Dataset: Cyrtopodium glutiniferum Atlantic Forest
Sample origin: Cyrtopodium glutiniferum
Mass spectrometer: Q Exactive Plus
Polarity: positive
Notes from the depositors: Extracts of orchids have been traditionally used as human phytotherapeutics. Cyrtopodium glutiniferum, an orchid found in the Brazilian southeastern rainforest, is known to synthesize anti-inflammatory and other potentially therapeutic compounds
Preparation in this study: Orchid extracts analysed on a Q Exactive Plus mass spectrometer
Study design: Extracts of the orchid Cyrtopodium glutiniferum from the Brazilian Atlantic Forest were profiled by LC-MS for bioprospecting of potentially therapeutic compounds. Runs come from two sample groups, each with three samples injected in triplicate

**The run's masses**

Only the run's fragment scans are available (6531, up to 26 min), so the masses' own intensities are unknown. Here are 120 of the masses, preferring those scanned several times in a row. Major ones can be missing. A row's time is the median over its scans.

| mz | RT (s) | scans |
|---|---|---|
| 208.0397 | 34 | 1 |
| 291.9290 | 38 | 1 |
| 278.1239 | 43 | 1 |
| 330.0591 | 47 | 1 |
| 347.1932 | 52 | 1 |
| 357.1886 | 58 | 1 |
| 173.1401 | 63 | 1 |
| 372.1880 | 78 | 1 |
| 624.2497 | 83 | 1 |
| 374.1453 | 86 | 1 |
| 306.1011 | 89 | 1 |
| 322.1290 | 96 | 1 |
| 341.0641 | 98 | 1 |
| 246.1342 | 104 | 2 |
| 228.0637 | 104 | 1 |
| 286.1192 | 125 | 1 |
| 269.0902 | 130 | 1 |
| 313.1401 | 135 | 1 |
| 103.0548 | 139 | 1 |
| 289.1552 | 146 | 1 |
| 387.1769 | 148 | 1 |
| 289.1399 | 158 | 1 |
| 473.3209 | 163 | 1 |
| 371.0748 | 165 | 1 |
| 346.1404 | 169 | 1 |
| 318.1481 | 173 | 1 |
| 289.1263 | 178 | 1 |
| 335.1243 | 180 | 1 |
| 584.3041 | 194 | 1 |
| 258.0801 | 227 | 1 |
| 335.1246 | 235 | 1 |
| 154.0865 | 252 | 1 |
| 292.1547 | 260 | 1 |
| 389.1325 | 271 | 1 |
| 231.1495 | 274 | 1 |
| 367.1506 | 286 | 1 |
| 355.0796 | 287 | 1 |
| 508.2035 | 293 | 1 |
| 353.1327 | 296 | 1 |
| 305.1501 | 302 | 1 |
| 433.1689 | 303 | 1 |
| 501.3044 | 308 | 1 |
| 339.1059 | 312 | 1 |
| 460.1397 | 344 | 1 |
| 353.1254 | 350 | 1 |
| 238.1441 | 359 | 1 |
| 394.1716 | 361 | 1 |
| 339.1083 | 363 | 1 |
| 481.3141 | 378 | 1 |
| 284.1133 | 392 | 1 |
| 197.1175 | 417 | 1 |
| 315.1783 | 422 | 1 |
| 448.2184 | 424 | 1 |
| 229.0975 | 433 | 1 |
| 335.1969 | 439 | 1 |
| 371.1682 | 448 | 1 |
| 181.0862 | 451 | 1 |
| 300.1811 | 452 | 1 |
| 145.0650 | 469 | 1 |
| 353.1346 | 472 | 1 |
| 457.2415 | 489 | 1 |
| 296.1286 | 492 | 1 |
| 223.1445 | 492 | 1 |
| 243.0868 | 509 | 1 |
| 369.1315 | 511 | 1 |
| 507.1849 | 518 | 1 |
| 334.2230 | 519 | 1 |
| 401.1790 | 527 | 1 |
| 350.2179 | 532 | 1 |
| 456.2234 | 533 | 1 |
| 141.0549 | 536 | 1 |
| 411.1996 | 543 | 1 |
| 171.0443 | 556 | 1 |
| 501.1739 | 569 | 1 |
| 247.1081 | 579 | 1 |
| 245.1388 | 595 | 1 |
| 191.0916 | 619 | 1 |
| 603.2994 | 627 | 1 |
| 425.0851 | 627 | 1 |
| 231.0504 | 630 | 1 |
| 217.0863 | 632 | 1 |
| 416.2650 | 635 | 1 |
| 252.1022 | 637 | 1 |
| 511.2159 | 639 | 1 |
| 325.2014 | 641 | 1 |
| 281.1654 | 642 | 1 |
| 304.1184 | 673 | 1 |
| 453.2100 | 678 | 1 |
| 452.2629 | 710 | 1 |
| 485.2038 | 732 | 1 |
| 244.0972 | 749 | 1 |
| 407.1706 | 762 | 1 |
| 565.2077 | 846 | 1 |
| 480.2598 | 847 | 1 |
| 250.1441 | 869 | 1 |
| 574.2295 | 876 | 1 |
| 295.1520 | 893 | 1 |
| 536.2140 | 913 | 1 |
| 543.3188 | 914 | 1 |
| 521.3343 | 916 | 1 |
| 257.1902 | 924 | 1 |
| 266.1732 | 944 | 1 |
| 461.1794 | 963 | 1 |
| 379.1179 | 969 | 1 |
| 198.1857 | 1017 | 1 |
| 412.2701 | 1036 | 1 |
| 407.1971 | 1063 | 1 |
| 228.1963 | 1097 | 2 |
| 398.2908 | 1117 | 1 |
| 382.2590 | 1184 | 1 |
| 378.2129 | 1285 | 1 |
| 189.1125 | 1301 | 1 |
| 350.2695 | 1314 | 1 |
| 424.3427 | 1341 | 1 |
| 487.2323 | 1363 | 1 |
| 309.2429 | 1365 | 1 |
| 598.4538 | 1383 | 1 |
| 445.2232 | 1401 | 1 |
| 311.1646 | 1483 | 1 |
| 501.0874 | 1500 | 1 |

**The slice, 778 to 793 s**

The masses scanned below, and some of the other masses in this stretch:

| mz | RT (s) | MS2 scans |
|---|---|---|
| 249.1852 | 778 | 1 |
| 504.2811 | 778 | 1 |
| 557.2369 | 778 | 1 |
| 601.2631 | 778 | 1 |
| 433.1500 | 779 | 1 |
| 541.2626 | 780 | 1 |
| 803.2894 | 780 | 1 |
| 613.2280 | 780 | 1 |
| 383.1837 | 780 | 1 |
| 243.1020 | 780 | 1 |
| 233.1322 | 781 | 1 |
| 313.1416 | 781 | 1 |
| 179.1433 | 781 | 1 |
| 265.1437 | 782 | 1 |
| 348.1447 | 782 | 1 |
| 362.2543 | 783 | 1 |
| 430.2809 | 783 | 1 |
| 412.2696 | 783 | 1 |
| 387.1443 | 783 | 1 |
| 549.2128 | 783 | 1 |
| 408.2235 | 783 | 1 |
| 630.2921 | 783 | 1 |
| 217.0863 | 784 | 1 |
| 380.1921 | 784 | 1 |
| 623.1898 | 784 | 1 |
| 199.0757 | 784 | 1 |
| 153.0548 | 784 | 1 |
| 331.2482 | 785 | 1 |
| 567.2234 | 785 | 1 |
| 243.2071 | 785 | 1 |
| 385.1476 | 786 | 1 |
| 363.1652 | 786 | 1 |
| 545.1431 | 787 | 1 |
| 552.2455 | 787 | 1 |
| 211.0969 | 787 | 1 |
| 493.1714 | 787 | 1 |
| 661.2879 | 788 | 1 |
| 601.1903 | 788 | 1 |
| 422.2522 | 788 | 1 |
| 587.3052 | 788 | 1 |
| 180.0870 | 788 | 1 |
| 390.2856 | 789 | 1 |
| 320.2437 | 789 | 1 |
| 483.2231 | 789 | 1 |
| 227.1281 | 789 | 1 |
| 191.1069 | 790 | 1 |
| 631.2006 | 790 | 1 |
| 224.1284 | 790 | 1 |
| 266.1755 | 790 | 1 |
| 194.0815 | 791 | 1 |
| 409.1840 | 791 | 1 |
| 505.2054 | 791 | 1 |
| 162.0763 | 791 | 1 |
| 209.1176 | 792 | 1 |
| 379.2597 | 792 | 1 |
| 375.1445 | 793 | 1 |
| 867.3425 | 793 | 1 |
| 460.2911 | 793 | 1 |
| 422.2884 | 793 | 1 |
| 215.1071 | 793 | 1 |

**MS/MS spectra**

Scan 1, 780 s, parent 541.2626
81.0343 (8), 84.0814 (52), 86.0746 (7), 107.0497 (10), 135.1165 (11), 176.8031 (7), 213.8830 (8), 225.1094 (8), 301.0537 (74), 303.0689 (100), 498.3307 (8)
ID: Small ions: 107.0497 C7H7O+, 84.0814 C5H10N+, 81.0343 C5H5O+. Formula: undetermined. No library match.

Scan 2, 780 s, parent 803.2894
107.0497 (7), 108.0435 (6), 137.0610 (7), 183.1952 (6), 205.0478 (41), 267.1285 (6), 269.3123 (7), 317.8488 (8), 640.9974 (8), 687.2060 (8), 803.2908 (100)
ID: Likely formula C41H48O15 ([M+Na]+, ion C41H48NaO15+). A better scan would help confirm this.
Peak formulas, by exact mass: 107.0497 C7H7O+ | 137.0610 C8H9O2+ | 205.0478 C9H10NaO4+ | 803.2908 precursor
Chance of each structure for C41H48O15 [M+Na]+: COc1cc(C(O)C(CO)Oc2ccc(C(O)C(CO)Oc3c(OC)cc(C4Oc5c(OC)cc(C=CCO)cc5C4CO)cc3OC)cc2OC)ccc1O (in silico) (0.17) | not listed (0.83)

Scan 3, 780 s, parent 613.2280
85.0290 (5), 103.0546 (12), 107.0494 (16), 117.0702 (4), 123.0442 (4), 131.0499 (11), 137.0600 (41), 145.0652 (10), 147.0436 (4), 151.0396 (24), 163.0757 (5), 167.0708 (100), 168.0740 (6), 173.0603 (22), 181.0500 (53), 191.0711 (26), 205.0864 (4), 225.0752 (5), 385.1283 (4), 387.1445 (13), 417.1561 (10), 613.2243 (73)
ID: Small ions: 145.0652 C10H9O+, 107.0494 C7H7O+, 103.0546 C8H7+. Formula: undetermined. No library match. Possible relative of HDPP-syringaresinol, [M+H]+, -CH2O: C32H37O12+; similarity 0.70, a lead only.

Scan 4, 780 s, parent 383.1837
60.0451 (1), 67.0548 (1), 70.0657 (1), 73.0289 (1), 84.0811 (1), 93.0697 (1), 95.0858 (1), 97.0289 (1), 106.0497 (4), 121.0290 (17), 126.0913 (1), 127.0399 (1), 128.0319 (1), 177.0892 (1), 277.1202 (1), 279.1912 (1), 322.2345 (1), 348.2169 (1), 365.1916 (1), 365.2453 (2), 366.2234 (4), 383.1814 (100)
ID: Small ions: 84.0811 C5H10N+, 73.0289 C3H5O2+, 67.0548 C5H7+, 60.0451 C2H6NO+. Formula: undetermined. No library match.

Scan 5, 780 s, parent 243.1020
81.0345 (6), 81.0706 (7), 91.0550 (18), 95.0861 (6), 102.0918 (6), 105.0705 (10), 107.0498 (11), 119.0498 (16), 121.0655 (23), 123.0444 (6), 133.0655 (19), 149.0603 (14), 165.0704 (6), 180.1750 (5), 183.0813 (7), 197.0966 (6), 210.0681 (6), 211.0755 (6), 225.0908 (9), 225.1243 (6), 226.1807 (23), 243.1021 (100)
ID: The ion is C15H15O3+.
Peak formulas, by exact mass: 81.0345 C5H5O+ | 81.0706 C6H9+ | 91.0550 C7H7+ | 95.0861 C7H11+ | 105.0705 C8H9+ | 107.0498 C7H7O+ | 119.0498 C8H7O+ | 121.0655 C8H9O+ | 123.0444 C7H7O2+ | 133.0655 C9H9O+ | 149.0603 C9H9O2+ (C6H6O lost) | 165.0704 C13H9+ (C2H6O3 lost) | 183.0813 C13H11O+ (C2H4O2 lost) | 197.0966 C14H13O+ (CH2O2 lost) | 210.0681 C14H10O2+• | 211.0755 C14H11O2+ (CH4O lost) | 243.1021 precursor

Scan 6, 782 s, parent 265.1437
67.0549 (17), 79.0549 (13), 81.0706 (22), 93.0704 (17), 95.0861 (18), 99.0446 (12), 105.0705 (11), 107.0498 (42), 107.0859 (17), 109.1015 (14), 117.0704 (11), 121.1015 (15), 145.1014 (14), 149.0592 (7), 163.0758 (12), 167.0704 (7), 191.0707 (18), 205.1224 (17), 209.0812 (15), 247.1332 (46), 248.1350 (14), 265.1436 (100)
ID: The ion is C15H21O4+.
Peak formulas, by exact mass: 67.0549 C5H7+ | 79.0549 C6H7+ | 81.0706 C6H9+ | 93.0704 C7H9+ | 95.0861 C7H11+ | 99.0446 C5H7O2+ | 105.0705 C8H9+ | 107.0498 C7H7O+ | 107.0859 C8H11+ | 109.1015 C8H13+ | 117.0704 C9H9+ | 121.1015 C9H13+ | 145.1014 C11H13+ | 163.0758 C10H11O2+ | 167.0704 C9H11O3+ (C6H10O lost) | 191.0707 C11H11O3+ (C4H10O lost) | 205.1224 C13H17O2+ (C2H4O2 lost) | 209.0812 C11H13O4+ (C4H8 lost) | 247.1332 C15H19O3+ (H2O lost) | 265.1436 precursor

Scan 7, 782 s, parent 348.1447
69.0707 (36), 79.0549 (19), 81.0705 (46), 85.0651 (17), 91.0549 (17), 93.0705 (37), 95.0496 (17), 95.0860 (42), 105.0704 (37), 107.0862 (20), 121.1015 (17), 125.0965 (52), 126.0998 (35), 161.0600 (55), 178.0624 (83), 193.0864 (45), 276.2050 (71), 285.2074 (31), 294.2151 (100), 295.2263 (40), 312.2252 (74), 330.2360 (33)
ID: Likely formula C18H18O6 ([M+NH4]+, ion C18H22NO6+).
Peak formulas, by exact mass: 69.0707 C5H9+ | 79.0549 C6H7+ | 81.0705 C6H9+ | 85.0651 C5H9O+ | 91.0549 C7H7+ | 93.0705 C7H9+ | 95.0496 C6H7O+ | 95.0860 C7H11+ | 105.0704 C8H9+ | 107.0862 C8H11+ | 121.1015 C9H13+ | 125.0965 C8H13O+ | 161.0600 C10H9O2+ | 178.0624 C10H10O3+• | 193.0864 C11H13O3+

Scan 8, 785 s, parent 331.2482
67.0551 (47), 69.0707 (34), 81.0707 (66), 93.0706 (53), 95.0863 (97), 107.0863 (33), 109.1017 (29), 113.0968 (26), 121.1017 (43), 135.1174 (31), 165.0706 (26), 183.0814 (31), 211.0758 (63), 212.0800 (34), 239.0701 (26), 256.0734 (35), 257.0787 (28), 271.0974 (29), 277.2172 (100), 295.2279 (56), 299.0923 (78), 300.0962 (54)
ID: Likely formula C18H34O5 ([M+H]+, ion C18H35O5+).
Peak formulas, by exact mass: 67.0551 C5H7+ | 69.0707 C5H9+ | 81.0707 C6H9+ | 93.0706 C7H9+ | 95.0863 C7H11+ | 107.0863 C8H11+ | 109.1017 C8H13+ | 113.0968 C7H13O+ | 121.1017 C9H13+ | 135.1174 C10H15+ | 277.2172 C18H29O2+ (3 H2O lost) | 295.2279 C18H31O3+ (2 H2O lost)

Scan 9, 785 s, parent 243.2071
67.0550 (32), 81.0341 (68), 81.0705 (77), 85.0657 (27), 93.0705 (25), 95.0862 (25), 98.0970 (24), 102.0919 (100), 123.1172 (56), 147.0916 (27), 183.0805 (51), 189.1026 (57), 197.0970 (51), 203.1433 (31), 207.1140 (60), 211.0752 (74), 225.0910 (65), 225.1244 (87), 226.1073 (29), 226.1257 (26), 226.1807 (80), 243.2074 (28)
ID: Tentative composition C13H27N2O2+.

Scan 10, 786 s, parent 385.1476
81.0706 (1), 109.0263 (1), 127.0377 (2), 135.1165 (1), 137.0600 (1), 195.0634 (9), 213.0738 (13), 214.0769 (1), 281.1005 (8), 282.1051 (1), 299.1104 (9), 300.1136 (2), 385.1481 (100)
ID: [M+Na]+ of C16H26O9, probably CC(O)CC(=O)OC(C)CC(=O)OC(C)CC(=O)OC(C)CC(=O)O. Likely class: Carboxylic acids and derivatives.
Peak formulas, by exact mass: 127.0377 C4H8NaO3+ | 135.1165 C10H15+ | 137.0600 C8H9O2+ | 195.0634 C8H12NaO4+ | 213.0738 C8H14NaO5+ | 281.1005 C12H18NaO6+ | 385.1481 precursor
Chance of each structure for C16H26O9 [M+Na]+: CC(O)CC(=O)OC(C)CC(=O)OC(C)CC(=O)OC(C)CC(=O)O (0.78) | not listed (0.22)

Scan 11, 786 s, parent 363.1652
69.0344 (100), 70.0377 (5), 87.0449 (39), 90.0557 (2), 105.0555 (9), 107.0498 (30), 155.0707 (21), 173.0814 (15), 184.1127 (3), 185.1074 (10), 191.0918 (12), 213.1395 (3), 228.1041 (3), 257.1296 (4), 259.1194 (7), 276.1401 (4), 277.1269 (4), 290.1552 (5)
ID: Appears at about the same time as scan 10, and the two masses fit one molecule, C16H26O9, as [M+Na]+ there and [M+H]+ here. Tentatively CC(O)CC(=O)OC(C)CC(=O)OC(C)CC(=O)OC(C)CC(=O)O (C16H26O9, [M+H]+). Likely class: Carboxylic acids and derivatives.
Peak formulas, by exact mass: 69.0344 C4H5O+ | 87.0449 C4H7O2+ | 105.0555 C4H9O3+ | 107.0498 C7H7O+ | 155.0707 C8H11O3+ | 173.0814 C8H13O4+ | 191.0918 C8H15O5+ | 259.1194 C12H19O6+
Chance of each structure for C16H26O9 [M+H]+: CC(O)CC(=O)OC(C)CC(=O)OC(C)CC(=O)OC(C)CC(=O)O (0.69) | not listed (0.31)

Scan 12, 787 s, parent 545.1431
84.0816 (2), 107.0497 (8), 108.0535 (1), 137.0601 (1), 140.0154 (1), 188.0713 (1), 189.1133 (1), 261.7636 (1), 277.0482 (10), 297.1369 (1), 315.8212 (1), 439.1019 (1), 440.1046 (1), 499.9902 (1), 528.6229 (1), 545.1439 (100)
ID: Small ions: 107.0497 C7H7O+, 84.0816 C5H10N+. Formula: undetermined. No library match.

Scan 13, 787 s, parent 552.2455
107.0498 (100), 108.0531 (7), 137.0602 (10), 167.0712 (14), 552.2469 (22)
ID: Small ions: 167.0712 C9H11O3+, 107.0498 C7H7O+. Formula: undetermined. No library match.

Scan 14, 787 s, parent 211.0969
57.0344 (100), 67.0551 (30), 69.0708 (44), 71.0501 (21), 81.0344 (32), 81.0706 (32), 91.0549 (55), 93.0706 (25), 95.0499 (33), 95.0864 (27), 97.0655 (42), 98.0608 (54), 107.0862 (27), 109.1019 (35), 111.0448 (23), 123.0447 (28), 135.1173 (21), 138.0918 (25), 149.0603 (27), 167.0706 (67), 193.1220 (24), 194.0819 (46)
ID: Likely formula C11H14O4 ([M+H]+, ion C11H15O4+).
Peak formulas, by exact mass: 57.0344 C3H5O+ | 67.0551 C5H7+ | 69.0708 C5H9+ | 71.0501 C4H7O+ | 81.0344 C5H5O+ | 81.0706 C6H9+ | 91.0549 C7H7+ | 93.0706 C7H9+ | 95.0499 C6H7O+ | 95.0864 C7H11+ | 97.0655 C6H9O+ | 107.0862 C8H11+ | 109.1019 C8H13+ | 111.0448 C6H7O2+ | 123.0447 C7H7O2+ (C4H8O2 lost) | 149.0603 C9H9O2+ (C2H6O2 lost) | 167.0706 C9H11O3+ (C2H4O lost)

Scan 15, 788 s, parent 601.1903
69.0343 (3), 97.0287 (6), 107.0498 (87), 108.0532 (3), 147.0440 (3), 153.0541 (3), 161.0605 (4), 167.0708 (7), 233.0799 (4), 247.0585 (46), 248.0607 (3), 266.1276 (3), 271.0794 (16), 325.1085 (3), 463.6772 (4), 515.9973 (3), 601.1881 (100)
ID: Small ions: 107.0498 C7H7O+, 97.0287 C5H5O2+. Formula: undetermined. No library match.

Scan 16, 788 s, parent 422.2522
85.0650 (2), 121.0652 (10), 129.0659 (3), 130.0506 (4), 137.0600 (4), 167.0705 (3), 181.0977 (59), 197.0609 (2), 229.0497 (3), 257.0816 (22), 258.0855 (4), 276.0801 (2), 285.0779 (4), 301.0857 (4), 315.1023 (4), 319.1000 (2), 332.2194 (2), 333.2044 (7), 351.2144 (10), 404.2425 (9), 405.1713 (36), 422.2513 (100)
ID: The ion is C21H37NNaO6+. This ion alone may not settle the call.

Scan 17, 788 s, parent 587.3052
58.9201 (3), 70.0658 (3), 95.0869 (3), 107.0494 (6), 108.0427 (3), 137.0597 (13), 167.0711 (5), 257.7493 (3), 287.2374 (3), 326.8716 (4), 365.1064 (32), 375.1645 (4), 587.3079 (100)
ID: Likely formula C27H48O12 ([M+Na]+, ion C27H48NaO12+). This ion alone may not settle the call.
Peak formulas, by exact mass: 95.0869 C7H11+ | 107.0494 C7H7O+ | 137.0597 C8H9O2+ | 167.0711 C9H11O3+ | 287.2374 C20H31O+ | 365.1064 C12H22NaO11+ | 375.1645 C15H28NaO9+ | 587.3079 precursor

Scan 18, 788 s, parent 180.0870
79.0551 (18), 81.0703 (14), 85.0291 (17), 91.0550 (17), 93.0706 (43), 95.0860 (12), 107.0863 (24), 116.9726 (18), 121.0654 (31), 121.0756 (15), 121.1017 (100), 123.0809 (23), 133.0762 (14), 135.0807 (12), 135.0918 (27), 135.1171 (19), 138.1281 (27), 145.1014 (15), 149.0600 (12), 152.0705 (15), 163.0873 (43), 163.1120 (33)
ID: The ion is C6H14NO5+. This ion alone may not settle the call. Some main peaks are unassigned, so the spectrum may be mixed.

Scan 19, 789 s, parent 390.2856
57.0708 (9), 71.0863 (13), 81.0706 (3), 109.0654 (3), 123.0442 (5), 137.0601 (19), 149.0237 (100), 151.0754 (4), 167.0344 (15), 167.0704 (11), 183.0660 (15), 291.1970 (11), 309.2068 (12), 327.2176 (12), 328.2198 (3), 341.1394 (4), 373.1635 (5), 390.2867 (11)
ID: Tentative composition C20H40NO6+. This spectrum alone may not be enough to confirm it.
Peak formulas, by exact mass: 57.0708 C4H9+ | 71.0863 C5H11+ | 123.0442 C7H7O2+ | 137.0601 C8H9O2+ | 149.0237 C8H5O3+ | 167.0344 C8H7O4+ | 167.0704 C9H11O3+ | 183.0660 C9H11O4+ | 291.1970 C18H27O3+ | 309.2068 C18H29O4+ | 327.2176 C18H31O5+ | 390.2867 precursor

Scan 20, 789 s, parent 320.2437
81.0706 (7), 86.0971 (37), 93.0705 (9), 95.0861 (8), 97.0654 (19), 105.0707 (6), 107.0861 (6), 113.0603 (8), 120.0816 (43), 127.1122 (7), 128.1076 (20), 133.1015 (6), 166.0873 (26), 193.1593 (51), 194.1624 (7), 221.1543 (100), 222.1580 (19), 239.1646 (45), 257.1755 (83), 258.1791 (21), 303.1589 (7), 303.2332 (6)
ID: Tentative composition C16H34NO5+.
Peak formulas, by exact mass: 81.0706 C6H9+ | 93.0705 C7H9+ | 95.0861 C7H11+ | 97.0654 C6H9O+ | 105.0707 C8H9+ | 107.0861 C8H11+ | 113.0603 C6H9O2+ | 127.1122 C8H15O+ | 133.1015 C10H13+ | 166.0873 C9H12NO2+ | 193.1593 C13H21O+ | 221.1543 C14H21O2+ | 239.1646 C14H23O3+ | 257.1755 C14H25O4+

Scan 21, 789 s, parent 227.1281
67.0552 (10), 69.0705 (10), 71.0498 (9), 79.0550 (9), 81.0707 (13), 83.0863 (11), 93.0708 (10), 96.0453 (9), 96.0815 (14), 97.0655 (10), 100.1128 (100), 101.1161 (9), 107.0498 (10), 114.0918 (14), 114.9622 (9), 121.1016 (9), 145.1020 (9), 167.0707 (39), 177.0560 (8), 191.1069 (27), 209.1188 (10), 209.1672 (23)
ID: Likely formula C12H18O4 ([M+H]+, ion C12H19O4+).

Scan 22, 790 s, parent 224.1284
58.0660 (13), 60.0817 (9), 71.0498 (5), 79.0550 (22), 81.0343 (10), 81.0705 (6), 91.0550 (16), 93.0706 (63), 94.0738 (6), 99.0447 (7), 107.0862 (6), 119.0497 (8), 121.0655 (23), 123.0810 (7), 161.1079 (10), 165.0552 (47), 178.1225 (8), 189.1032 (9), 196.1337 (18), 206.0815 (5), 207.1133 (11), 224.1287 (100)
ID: The ion is C12H18NO3+.
Peak formulas, by exact mass: 58.0660 C3H8N+ | 60.0817 C3H10N+ | 71.0498 C4H7O+ | 79.0550 C6H7+ | 81.0343 C5H5O+ | 81.0705 C6H9+ | 91.0550 C7H7+ | 93.0706 C7H9+ | 99.0447 C5H7O2+ | 107.0862 C8H11+ | 119.0497 C8H7O+ | 121.0655 C8H9O+ | 123.0810 C8H11O+ | 165.0552 C9H9O3+ (C3H9N lost) | 196.1337 C11H18NO2+ (CO lost) | 224.1287 precursor
Chance of each structure for C12H18NO3 [M]+: tyrosine betaine, C[N+](C)(C)C(Cc1ccc(O)cc1)C(=O)O (0.10) | C[N+](C)(C)CC(OC(=O)O)c1ccccc1 (in silico) (0.05) | not listed (0.85)

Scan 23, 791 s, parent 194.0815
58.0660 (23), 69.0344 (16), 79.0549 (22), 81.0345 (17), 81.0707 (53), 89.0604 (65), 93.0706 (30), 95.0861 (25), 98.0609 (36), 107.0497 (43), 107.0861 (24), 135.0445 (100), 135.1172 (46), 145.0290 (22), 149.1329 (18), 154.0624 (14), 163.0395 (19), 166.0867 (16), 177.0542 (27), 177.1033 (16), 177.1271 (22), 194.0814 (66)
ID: The ion is C10H12NO3+.
Peak formulas, by exact mass: 58.0660 C3H8N+ | 69.0344 C4H5O+ | 79.0549 C6H7+ | 81.0345 C5H5O+ | 81.0707 C6H9+ | 89.0604 C4H9O2+ | 93.0706 C7H9+ | 95.0861 C7H11+ (C3HNO3 lost) | 98.0609 C5H8NO+ (C5H4O2 lost) | 107.0497 C7H7O+ (C3H5NO2 lost) | 107.0861 C8H11+ (C2HNO3 lost) | 135.0445 C8H7O2+ (C2H5NO lost) | 145.0290 C9H5O2+ | 154.0624 C8H10O3+• | 163.0395 C9H7O3+ (CH5N lost) | 166.0867 C9H12NO2+ (CO lost) | 194.0814 precursor

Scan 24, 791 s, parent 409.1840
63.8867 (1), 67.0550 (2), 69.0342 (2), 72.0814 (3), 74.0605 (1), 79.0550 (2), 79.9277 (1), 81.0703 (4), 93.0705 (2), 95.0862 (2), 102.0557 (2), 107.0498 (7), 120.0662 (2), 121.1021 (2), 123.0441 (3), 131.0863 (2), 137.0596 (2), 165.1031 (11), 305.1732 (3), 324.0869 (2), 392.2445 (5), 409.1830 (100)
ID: Tentative composition C19H30NaO8+. A better scan would help confirm this.
Peak formulas, by exact mass: 67.0550 C5H7+ | 69.0342 C4H5O+ | 79.0550 C6H7+ | 81.0703 C6H9+ | 93.0705 C7H9+ | 95.0862 C7H11+ | 107.0498 C7H7O+ | 121.1021 C9H13+ | 123.0441 C7H7O2+ | 131.0863 C10H11+ | 137.0596 C8H9O2+ | 305.1732 C16H26NaO4+ | 409.1830 precursor

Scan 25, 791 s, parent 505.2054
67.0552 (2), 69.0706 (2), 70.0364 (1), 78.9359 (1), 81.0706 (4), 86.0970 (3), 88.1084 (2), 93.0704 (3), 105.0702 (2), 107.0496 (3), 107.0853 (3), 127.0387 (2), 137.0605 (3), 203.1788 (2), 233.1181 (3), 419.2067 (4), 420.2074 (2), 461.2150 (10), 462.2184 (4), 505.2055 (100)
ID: Losses from the precursor: C3H2O3 to 419.2067. Small ions: 137.0605 C8H9O2+, 107.0496 C7H7O+, 105.0702 C8H9+, 93.0704 C7H9+, 86.0970 C5H12N+, 81.0706 C6H9+, 69.0706 C5H9+. Formula: undetermined. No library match.

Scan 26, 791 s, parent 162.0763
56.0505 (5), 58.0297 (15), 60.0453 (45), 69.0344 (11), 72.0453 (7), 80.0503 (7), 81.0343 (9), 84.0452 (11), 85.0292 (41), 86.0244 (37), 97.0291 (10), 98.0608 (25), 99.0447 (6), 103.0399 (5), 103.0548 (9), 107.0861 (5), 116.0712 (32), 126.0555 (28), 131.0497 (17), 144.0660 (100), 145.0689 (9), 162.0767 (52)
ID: The ion is C6H12NO4+.
Peak formulas, by exact mass: 56.0505 C3H6N+ | 58.0297 C2H4NO+ | 60.0453 C2H6NO+ | 69.0344 C4H5O+ (C2H7NO3 lost) | 72.0453 C3H6NO+ (C3H6O3 lost) | 80.0503 C5H6N+ | 81.0343 C5H5O+ | 84.0452 C4H6NO+ (C2H6O3 lost) | 85.0292 C4H5O2+ (C2H7NO2 lost) | 86.0244 C3H4NO2+ (C3H8O2 lost) | 97.0291 C5H5O2+ | 98.0608 C5H8NO+ (CH2O2 + H2O lost) | 99.0447 C5H7O2+ (CH5NO2 lost) | 103.0399 C4H7O3+ (C2H5NO lost) | 116.0712 C5H10NO2+ (CH2O2 lost) | 126.0555 C6H8NO2+ (2 H2O lost) | 144.0660 C6H10NO3+ (H2O lost) | 162.0767 precursor
Chance of each structure: 2-amino-3,4,5,6-tetrahydroxyhexanal, NC(C=O)C(O)C(O)C(O)CO as [M+H-H2O]+ (0.11) | Glucosamine, NC1C(O)OC(CO)C(O)C1O as [M+H-H2O]+ (0.05) | 3-amino-2,3-dideoxy-scyllo-inosose, NC1CC(=O)C(O)C(O)C1O as [M+H]+ (0.03) | not listed (0.81)

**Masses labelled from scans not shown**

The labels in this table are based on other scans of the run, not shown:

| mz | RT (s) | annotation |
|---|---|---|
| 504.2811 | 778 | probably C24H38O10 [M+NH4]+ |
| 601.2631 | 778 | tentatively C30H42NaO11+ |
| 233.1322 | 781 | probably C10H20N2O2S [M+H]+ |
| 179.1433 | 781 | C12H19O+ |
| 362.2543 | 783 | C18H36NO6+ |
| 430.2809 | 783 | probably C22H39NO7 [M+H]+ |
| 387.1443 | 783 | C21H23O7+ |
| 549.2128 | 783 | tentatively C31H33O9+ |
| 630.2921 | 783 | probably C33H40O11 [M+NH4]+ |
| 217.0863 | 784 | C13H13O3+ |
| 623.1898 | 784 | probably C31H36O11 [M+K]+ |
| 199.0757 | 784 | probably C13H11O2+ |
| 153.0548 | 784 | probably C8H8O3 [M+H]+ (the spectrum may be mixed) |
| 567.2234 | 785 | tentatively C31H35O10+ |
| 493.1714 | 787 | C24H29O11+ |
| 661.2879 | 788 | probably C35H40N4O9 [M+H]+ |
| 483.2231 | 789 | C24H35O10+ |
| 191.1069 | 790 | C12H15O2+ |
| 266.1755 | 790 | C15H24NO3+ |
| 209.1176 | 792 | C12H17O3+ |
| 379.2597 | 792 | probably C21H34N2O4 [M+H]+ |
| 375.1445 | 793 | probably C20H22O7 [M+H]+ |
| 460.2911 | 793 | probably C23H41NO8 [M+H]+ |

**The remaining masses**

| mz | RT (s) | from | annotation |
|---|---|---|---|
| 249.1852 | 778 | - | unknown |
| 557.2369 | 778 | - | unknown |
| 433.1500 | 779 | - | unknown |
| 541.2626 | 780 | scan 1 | unknown |
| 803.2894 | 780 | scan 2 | probably C41H48O15 [M+Na]+ |
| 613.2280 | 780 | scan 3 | unknown |
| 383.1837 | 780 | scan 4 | unknown |
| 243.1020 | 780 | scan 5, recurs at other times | C15H15O3+ (perhaps background, or a peak's tail) |
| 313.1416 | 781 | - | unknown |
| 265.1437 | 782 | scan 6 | C15H21O4+ |
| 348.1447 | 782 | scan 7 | probably C18H18O6 [M+NH4]+ |
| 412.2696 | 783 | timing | probably [M+H-H2O]+ of the molecule that gives 430.2809 (C22H39NO7) |
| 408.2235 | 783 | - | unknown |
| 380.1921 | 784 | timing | probably [M+NH4]+ of the molecule that gives 385.1476 (C16H26O9) |
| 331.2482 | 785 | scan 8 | probably C18H34O5 [M+H]+ |
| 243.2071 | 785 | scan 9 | tentatively C13H27N2O2+ |
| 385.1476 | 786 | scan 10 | likely CC(O)CC(=O)OC(C)CC(=O)OC(C)CC(=O)OC(C)CC(=O)O, C16H26O9 [M+Na]+ |
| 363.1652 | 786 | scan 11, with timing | probably [M+H]+ of the molecule that gives 385.1476 (C16H26O9) |
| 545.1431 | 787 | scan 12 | unknown |
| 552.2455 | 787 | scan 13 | unknown |
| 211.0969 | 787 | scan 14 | probably C11H14O4 [M+H]+ |
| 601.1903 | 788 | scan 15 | unknown |
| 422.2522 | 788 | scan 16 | probably C21H37NNaO6+ |
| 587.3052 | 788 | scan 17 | probably C27H48O12 [M+Na]+ |
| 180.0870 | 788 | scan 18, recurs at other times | probably C6H14NO5+ (the spectrum may be mixed) (perhaps background, or a peak's tail) |
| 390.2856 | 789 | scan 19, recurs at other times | tentatively C20H40NO6+ (perhaps background, or a peak's tail) |
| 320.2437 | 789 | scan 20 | tentatively C16H34NO5+ |
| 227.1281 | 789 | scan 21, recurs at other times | probably C12H18O4 [M+H]+ (perhaps background, or a peak's tail) |
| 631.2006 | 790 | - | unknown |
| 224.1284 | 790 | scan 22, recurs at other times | C12H18NO3+ (perhaps background, or a peak's tail) |
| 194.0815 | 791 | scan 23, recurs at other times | C10H12NO3+ (perhaps background, or a peak's tail) |
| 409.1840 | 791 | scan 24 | tentatively C19H30NaO8+ |
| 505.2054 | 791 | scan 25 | unknown |
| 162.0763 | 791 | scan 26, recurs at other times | C6H12NO4+ (perhaps background, or a peak's tail) |
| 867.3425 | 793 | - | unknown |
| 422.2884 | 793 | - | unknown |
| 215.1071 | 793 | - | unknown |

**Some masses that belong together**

- At 783 s, 2 masses probably come from one molecule, C22H39NO7: 430.2809 [M+H]+ and 412.2696 [M+H-H2O]+.
- At 786 s, 3 masses probably come from one molecule, likely CC(O)CC(=O)OC(C)CC(=O)OC(C)CC(=O)OC(C)CC(=O)O (C16H26O9): 385.1476 [M+Na]+, 363.1652 [M+H]+ and 380.1921 [M+NH4]+.